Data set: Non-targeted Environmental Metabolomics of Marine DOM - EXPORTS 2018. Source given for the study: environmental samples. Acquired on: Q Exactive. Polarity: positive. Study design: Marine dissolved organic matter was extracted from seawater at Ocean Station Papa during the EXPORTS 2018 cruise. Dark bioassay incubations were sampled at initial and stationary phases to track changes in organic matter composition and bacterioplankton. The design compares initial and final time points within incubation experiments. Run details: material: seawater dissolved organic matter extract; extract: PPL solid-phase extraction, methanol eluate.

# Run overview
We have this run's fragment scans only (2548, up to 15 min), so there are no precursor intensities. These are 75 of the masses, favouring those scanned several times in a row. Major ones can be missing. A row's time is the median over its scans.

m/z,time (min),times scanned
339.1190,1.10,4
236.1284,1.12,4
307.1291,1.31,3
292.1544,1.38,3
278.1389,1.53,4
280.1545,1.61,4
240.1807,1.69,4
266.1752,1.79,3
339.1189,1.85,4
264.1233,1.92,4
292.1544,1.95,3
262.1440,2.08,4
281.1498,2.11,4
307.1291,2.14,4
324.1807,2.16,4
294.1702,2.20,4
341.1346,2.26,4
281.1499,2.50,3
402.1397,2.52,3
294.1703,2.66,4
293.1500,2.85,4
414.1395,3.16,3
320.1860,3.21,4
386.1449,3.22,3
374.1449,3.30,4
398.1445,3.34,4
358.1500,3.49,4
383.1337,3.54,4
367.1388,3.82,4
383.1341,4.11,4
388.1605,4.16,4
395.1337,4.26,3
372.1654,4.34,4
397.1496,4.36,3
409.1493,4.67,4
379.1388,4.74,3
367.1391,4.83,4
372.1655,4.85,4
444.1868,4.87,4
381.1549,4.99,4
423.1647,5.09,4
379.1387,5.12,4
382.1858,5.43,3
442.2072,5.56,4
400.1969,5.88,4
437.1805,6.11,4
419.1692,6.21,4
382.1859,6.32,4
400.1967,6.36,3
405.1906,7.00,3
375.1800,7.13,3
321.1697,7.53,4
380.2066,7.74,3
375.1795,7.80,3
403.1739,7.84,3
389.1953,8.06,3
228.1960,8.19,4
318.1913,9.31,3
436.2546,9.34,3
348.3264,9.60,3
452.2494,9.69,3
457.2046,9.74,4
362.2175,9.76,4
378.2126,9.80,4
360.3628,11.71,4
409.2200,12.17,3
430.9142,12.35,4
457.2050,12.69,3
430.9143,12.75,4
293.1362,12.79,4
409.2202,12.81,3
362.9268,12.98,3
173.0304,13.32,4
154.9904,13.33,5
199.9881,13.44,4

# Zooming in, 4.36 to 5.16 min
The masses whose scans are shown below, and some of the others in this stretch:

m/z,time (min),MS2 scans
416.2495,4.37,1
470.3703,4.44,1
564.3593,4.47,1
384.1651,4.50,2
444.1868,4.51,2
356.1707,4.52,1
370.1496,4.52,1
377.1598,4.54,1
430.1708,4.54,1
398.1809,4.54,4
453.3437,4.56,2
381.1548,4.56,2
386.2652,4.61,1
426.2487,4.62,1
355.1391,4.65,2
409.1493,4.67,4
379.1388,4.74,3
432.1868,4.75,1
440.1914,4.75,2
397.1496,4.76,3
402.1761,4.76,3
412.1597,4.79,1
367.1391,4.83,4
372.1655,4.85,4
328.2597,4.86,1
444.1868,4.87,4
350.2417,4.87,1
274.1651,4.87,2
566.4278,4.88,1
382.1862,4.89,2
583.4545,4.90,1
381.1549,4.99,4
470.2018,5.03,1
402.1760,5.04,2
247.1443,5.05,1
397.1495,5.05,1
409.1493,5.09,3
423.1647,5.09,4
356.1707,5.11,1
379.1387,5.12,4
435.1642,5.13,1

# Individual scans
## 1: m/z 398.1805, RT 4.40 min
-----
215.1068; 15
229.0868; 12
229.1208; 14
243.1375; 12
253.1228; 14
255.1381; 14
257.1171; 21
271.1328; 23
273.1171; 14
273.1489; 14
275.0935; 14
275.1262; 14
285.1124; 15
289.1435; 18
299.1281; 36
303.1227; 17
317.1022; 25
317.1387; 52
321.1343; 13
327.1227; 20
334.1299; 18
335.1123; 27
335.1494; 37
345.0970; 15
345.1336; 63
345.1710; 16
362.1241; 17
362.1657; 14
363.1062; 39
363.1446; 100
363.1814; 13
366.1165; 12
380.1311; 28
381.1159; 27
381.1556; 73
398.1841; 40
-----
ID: Likely formula C19H24O8 ([M+NH4]+, ion C19H28NO8+). Estimated probability 0.97.
Assigned peaks:
  398.1841 = C19H28NO8+ (precursor)
  381.1556 = C19H25O8+ loss of NH3
  363.1446 = C19H23O7+ loss of H2O + NH3
  345.1336 = C19H21O6+ loss of 2 H2O + NH3
  335.1494 = C18H23O6+ loss of CH5NO2
  335.1123 = C17H19O7+
  327.1227 = C19H19O5+
  321.1343 = C17H21O6+ loss of C2H7NO2
  317.1387 = C18H21O5+
  317.1022 = C17H17O6+
  303.1227 = C17H19O5+
  299.1281 = C18H19O4+
  289.1435 = C17H21O4+
  285.1124 = C17H17O4+
  273.1489 = C17H21O3+
  271.1328 = C17H19O3+
  257.1171 = C16H17O3+
  255.1381 = C17H19O2+
  253.1228 = C17H17O2+
  243.1375 = C16H19O2+
  215.1068 = C14H15O2+

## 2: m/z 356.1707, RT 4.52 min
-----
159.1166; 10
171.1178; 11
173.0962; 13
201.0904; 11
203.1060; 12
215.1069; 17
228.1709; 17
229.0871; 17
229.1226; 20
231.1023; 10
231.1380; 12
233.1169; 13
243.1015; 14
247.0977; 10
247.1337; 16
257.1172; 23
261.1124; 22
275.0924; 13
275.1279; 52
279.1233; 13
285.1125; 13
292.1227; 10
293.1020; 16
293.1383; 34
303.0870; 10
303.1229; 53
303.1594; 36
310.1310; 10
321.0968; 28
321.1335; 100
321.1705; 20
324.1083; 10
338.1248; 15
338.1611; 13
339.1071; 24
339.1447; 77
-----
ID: Likely formula C17H22O7 ([M+NH4]+, ion C17H26NO7+). Estimated probability 0.98.
Assigned peaks:
  339.1447 = C17H23O7+ loss of NH3
  338.1611 = C17H24NO6+ loss of H2O
  321.1335 = C17H21O6+ loss of H2O + NH3
  303.1229 = C17H19O5+ loss of 2 H2O + NH3
  293.1383 = C16H21O5+ loss of CH5NO2
  293.1020 = C15H17O6+
  285.1125 = C17H17O4+
  279.1233 = C15H19O5+ loss of C2H7NO2
  275.1279 = C16H19O4+
  275.0924 = C15H15O5+
  261.1124 = C15H17O4+
  257.1172 = C16H17O3+
  247.1337 = C15H19O3+
  243.1015 = C15H15O3+
  233.1169 = C14H17O3+
  231.1380 = C15H19O2+
  231.1023 = C14H15O3+
  229.1226 = C15H17O2+
  215.1069 = C14H15O2+
  203.1060 = C13H15O2+
  173.0962 = C12H13O+
  171.1178 = C13H15+
  159.1166 = C12H15+

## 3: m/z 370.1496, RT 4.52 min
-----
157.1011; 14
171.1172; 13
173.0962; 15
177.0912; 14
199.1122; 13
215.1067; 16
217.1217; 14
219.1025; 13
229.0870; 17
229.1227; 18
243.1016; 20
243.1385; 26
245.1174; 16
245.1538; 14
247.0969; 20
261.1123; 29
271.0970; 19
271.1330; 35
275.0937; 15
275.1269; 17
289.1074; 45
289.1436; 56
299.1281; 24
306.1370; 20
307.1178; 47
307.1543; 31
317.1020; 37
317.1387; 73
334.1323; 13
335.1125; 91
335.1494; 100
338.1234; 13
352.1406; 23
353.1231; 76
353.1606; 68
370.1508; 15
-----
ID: Likely formula C17H20O8 ([M+NH4]+, ion C17H24NO8+). Estimated probability 0.88.
Assigned peaks:
  370.1508 = C17H24NO8+ (precursor)
  353.1231 = C17H21O8+ loss of NH3
  338.1234 = C16H20NO7+ loss of CH4O
  335.1125 = C17H19O7+ loss of H2O + NH3
  317.1020 = C17H17O6+ loss of 2 H2O + NH3
  307.1178 = C16H19O6+ loss of CH5NO2
  289.1074 = C16H17O5+
  271.0970 = C16H15O4+
  261.1123 = C15H17O4+
  247.0969 = C14H15O4+
  245.1538 = C16H21O2+
  245.1174 = C15H17O3+
  243.1385 = C16H19O2+
  243.1016 = C15H15O3+
  229.1227 = C15H17O2+
  229.0870 = C14H13O3+
  219.1025 = C13H15O3+
  217.1217 = C14H17O2+
  215.1067 = C14H15O2+
  199.1122 = C14H15O+
  177.0912 = C11H13O2+
  173.0962 = C12H13O+
  171.1172 = C13H15+
  157.1011 = C12H13+

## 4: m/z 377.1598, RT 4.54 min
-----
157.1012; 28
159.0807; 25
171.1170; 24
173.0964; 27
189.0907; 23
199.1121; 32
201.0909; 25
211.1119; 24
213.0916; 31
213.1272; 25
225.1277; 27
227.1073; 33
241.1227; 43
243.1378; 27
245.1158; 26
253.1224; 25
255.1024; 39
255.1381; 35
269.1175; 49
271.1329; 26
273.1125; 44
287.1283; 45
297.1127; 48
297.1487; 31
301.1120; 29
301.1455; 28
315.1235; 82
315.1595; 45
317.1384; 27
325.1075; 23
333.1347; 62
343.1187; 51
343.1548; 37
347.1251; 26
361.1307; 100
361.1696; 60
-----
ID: Composition C20H25O7+; not identified further. Estimated probability 0.96.
Assigned peaks:
  343.1187 = C19H19O6+
  325.1075 = C19H17O5+
  317.1384 = C18H21O5+ loss of C2H4O2
  315.1595 = C19H23O4+ loss of CH2O3
  315.1235 = C18H19O5+ loss of C2H6O2
  297.1487 = C19H21O3+ loss of CH4O4
  297.1127 = C18H17O4+
  287.1283 = C17H19O4+ loss of C3H6O3
  273.1125 = C16H17O4+
  271.1329 = C17H19O3+
  269.1175 = C17H17O3+
  255.1381 = C17H19O2+
  255.1024 = C16H15O3+
  253.1224 = C17H17O2+
  243.1378 = C16H19O2+
  241.1227 = C16H17O2+
  227.1073 = C15H15O2+
  225.1277 = C16H17O+
  213.1272 = C15H17O+
  213.0916 = C14H13O2+
  211.1119 = C15H15O+
  201.0909 = C13H13O2+
  199.1121 = C14H15O+
  189.0907 = C12H13O2+
  173.0964 = C12H13O+
  171.1170 = C13H15+
  159.0807 = C11H11O+
  157.1012 = C12H13+

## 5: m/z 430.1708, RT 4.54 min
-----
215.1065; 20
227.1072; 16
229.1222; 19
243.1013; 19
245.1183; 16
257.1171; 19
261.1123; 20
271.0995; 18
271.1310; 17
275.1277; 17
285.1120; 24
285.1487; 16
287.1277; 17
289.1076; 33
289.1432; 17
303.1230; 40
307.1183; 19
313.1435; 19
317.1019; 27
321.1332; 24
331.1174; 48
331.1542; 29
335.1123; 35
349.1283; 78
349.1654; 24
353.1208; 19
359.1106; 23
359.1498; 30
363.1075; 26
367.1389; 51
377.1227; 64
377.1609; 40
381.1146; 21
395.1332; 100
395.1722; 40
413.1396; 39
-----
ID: Likely formula C19H24O10 ([M+NH4]+, ion C19H28NO10+). Estimated probability 0.96.
Assigned peaks:
  395.1332 = C19H23O9+ loss of H2O + NH3
  377.1227 = C19H21O8+ loss of 2 H2O + NH3
  367.1389 = C18H23O8+ loss of CH5NO2
  363.1075 = C18H19O8+
  349.1283 = C18H21O7+
  335.1123 = C17H19O7+
  331.1174 = C18H19O6+
  321.1332 = C17H21O6+
  317.1019 = C17H17O6+
  307.1183 = C16H19O6+
  303.1230 = C17H19O5+
  289.1432 = C17H21O4+
  289.1076 = C16H17O5+
  287.1277 = C17H19O4+
  285.1487 = C18H21O3+
  285.1120 = C17H17O4+
  275.1277 = C16H19O4+
  261.1123 = C15H17O4+
  257.1171 = C16H17O3+
  245.1183 = C15H17O3+
  229.1222 = C15H17O2+
  227.1072 = C15H15O2+
  215.1065 = C14H15O2+

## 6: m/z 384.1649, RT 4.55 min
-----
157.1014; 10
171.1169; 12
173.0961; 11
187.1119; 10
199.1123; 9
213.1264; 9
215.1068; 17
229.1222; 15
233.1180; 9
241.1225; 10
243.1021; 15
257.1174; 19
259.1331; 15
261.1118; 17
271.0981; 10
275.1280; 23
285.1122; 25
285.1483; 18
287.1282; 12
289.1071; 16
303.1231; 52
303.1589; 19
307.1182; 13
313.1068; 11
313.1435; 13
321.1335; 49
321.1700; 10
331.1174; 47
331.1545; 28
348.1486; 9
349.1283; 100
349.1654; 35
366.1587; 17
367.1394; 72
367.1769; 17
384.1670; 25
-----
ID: Likely formula C18H22O8 ([M+NH4]+, ion C18H26NO8+). Estimated probability 0.98.
Assigned peaks:
  384.1670 = C18H26NO8+ (precursor)
  367.1394 = C18H23O8+ loss of NH3
  349.1283 = C18H21O7+ loss of H2O + NH3
  331.1174 = C18H19O6+ loss of 2 H2O + NH3
  321.1335 = C17H21O6+ loss of CH5NO2
  313.1068 = C18H17O5+
  307.1182 = C16H19O6+ loss of C2H7NO2
  303.1231 = C17H19O5+
  289.1071 = C16H17O5+
  287.1282 = C17H19O4+
  285.1122 = C17H17O4+
  275.1280 = C16H19O4+
  261.1118 = C15H17O4+
  259.1331 = C16H19O3+
  257.1174 = C16H17O3+
  243.1021 = C15H15O3+
  241.1225 = C16H17O2+
  233.1180 = C14H17O3+
  229.1222 = C15H17O2+
  215.1068 = C14H15O2+
  199.1123 = C14H15O+
  187.1119 = C13H15O+
  173.0961 = C12H13O+
  171.1169 = C13H15+
  157.1014 = C12H13+

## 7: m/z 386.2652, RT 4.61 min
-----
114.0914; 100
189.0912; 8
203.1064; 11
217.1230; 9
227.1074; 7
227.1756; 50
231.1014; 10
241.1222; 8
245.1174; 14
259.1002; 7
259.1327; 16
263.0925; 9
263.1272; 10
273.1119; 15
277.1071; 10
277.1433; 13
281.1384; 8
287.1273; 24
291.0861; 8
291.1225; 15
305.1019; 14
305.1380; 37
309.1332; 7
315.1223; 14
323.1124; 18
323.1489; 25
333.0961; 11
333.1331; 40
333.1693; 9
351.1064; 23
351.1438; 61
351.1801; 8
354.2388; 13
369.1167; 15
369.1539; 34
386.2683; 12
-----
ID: Likely formula C19H35N3O5 ([M+H]+, ion C19H36N3O5+). Some main peaks are unassigned, so the spectrum may be mixed.

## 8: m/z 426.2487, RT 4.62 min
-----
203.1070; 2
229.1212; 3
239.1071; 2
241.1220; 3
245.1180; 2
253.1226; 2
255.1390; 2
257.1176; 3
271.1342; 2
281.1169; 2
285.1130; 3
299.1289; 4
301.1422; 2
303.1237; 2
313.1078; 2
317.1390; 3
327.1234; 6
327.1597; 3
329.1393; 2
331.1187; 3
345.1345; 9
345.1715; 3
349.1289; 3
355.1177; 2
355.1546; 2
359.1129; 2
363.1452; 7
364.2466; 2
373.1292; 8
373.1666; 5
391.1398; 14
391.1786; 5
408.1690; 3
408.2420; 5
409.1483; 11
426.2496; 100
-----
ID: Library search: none. No confident formula.

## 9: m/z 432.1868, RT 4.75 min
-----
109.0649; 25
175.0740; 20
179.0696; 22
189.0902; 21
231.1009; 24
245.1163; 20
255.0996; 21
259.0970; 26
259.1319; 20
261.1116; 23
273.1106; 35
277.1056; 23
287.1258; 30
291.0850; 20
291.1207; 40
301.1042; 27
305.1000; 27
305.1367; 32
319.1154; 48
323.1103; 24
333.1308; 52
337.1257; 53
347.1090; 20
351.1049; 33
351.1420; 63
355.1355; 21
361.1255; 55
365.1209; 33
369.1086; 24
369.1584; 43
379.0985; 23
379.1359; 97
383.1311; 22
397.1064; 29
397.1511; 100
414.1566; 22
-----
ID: Composition C19H30NO10+; not identified further. Another ion of the same compound would help confirm this.

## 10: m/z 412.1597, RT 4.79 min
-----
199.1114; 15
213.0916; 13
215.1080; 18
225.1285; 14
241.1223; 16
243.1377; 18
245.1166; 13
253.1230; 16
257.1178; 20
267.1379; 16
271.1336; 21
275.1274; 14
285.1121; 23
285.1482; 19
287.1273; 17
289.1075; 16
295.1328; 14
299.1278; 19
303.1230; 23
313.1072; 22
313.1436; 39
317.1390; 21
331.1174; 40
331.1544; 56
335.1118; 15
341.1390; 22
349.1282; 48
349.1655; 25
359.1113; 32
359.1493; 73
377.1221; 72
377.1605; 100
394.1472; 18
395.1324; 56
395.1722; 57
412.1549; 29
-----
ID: Likely formula C19H22O9 ([M+NH4]+, ion C19H26NO9+).

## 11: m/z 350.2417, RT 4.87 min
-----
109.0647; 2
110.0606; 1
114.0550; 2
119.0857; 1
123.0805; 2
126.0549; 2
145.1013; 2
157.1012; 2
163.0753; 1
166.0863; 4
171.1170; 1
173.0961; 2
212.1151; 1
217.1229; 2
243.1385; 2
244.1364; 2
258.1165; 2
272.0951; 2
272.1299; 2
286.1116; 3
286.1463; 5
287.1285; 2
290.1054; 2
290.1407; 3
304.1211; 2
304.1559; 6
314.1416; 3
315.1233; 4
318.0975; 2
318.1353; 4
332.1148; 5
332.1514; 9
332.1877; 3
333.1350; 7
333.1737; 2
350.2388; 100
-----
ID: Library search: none. No confident formula. Small ions: 145.1013 C11H13+, 126.0549 C6H8NO2+, 123.0805 C8H11O+, 119.0857 C9H11+, 114.0550 C5H8NO2+, 109.0647 C7H9O+.

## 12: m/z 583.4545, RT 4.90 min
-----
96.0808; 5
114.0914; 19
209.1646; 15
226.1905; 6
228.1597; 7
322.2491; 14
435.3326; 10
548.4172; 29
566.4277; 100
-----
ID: Likely formula C30H55N5O5 ([M+NH4]+, ion C30H59N6O5+). Estimated probability 0.73.
Structure candidates for C30H55N5O5 [M+NH4]+, most likely first:
  O=C1CCCCCNC(=O)CCCCCNC(=O)CCCCCNC(=O)CCCCCNC(=O)CCCCCN1, p=49%
  none of these, p=51%
Assigned peaks:
  566.4277 = C30H56N5O5+ loss of NH3
  548.4172 = C30H54N5O4+ loss of H2O + NH3
  435.3326 = C24H43N4O3+
  322.2491 = C18H32N3O2+
  228.1597 = C12H22NO3+
  209.1646 = C12H21N2O+
  114.0914 = C6H12NO+
  96.0808 = C6H10N+

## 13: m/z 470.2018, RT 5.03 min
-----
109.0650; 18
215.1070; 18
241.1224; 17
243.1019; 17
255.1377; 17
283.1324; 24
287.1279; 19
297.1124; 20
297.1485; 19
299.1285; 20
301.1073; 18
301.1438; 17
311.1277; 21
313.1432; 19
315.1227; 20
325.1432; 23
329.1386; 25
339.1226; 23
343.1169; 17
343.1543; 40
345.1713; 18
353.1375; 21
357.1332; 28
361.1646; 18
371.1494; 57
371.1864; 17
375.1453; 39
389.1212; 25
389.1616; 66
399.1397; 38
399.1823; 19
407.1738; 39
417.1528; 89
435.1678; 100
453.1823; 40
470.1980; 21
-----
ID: Likely formula C22H28O10 ([M+NH4]+, ion C22H32NO10+).

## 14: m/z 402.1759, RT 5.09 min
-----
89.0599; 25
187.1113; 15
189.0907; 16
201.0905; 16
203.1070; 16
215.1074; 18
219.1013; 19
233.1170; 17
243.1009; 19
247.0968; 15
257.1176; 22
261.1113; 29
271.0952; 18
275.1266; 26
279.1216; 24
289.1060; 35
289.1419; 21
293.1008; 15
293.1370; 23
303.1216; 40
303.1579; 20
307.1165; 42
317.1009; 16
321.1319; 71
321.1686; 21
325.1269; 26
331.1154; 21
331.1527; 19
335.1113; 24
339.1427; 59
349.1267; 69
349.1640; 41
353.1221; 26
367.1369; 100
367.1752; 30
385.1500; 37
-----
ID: Likely formula C18H24O9 ([M+NH4]+, ion C18H28NO9+).

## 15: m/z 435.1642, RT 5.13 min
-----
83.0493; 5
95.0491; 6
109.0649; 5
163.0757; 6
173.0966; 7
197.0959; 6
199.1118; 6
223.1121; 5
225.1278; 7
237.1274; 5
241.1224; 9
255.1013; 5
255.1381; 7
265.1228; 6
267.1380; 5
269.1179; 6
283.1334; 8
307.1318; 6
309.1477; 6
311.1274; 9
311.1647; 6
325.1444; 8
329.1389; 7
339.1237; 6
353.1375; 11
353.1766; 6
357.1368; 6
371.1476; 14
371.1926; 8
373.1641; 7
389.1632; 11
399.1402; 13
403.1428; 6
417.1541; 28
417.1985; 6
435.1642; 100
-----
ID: Ion formula probably C22H27O9+. Estimated probability 0.75.
Assigned peaks:
  435.1642 = C22H27O9+ (precursor)
  417.1541 = C22H25O8+ loss of H2O
  373.1641 = C21H25O6+ loss of CH2O3
  339.1237 = C20H19O5+
  329.1389 = C19H21O5+
  325.1444 = C20H21O4+
  311.1647 = C20H23O3+
  311.1274 = C19H19O4+
  283.1334 = C18H19O3+
  269.1179 = C17H17O3+
  267.1380 = C18H19O2+
  265.1228 = C18H17O2+
  255.1381 = C17H19O2+
  255.1013 = C16H15O3+
  241.1224 = C16H17O2+
  237.1274 = C17H17O+
  225.1278 = C16H17O+
  223.1121 = C16H15O+
  199.1118 = C14H15O+
  197.0959 = C14H13O+
  173.0966 = C12H13O+
  163.0757 = C10H11O2+
  109.0649 = C7H9O+
  95.0491 = C6H7O+
  83.0493 = C5H7O+

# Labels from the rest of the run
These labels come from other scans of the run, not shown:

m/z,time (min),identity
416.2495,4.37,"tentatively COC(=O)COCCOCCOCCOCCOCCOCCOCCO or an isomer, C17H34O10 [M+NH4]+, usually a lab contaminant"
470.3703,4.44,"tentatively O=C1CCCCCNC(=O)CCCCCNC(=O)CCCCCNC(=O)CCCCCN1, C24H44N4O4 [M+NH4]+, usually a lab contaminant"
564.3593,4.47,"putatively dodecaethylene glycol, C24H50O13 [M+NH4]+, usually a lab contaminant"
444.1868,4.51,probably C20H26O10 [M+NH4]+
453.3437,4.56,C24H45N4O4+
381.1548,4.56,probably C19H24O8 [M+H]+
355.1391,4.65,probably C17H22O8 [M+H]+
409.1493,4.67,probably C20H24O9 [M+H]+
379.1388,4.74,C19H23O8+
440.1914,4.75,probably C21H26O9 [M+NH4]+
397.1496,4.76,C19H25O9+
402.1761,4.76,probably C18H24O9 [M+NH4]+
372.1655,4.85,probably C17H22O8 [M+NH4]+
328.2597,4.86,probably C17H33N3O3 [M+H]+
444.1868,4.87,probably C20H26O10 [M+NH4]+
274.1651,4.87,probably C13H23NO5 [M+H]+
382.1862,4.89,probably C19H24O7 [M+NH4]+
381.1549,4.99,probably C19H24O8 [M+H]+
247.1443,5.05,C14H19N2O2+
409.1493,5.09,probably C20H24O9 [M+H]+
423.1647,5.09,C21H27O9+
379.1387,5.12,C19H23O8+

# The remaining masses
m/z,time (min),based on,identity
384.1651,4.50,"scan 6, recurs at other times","probably C18H22O8 [M+NH4]+ (perhaps background, or a peak's tail)"
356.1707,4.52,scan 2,probably C17H22O7 [M+NH4]+
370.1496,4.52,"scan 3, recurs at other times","probably C17H20O8 [M+NH4]+ (perhaps background, or a peak's tail)"
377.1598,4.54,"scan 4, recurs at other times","C20H25O7+ (perhaps background, or a peak's tail)"
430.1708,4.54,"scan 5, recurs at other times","probably C19H24O10 [M+NH4]+ (perhaps background, or a peak's tail)"
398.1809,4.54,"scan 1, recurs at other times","probably C19H24O8 [M+NH4]+ (perhaps background, or a peak's tail)"
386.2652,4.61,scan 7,probably C19H35N3O5 [M+H]+ (the spectrum may be mixed)
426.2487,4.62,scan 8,unknown
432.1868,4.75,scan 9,probably C19H30NO10+
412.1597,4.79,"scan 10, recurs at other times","probably C19H22O9 [M+NH4]+ (perhaps background, or a peak's tail)"
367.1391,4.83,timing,probably [M+H-H2O]+ of the molecule that gives 402.1761 (C18H24O9)
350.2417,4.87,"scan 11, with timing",probably [M+Na]+ of the molecule that gives 328.2597 (C17H33N3O3)
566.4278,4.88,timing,probably [M+H]+ of the molecule that gives 583.4545 (C30H55N5O5)
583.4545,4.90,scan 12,probably C30H55N5O5 [M+NH4]+
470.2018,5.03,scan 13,probably C22H28O10 [M+NH4]+
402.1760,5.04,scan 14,probably C18H24O9 [M+NH4]+
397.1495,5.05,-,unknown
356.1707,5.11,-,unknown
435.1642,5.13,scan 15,tentatively C22H27O9+

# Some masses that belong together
- At 4.76 min, 2 masses probably come from one molecule, C18H24O9: 402.1761 [M+NH4]+ and 367.1391 [M+H-H2O]+.
- At 4.86 min, 2 masses probably come from one molecule, C17H33N3O3: 328.2597 [M+H]+ and 350.2417 [M+Na]+.
- At 4.90 min, 2 masses probably come from one molecule, C30H55N5O5: 583.4545 [M+NH4]+ and 566.4278 [M+H]+.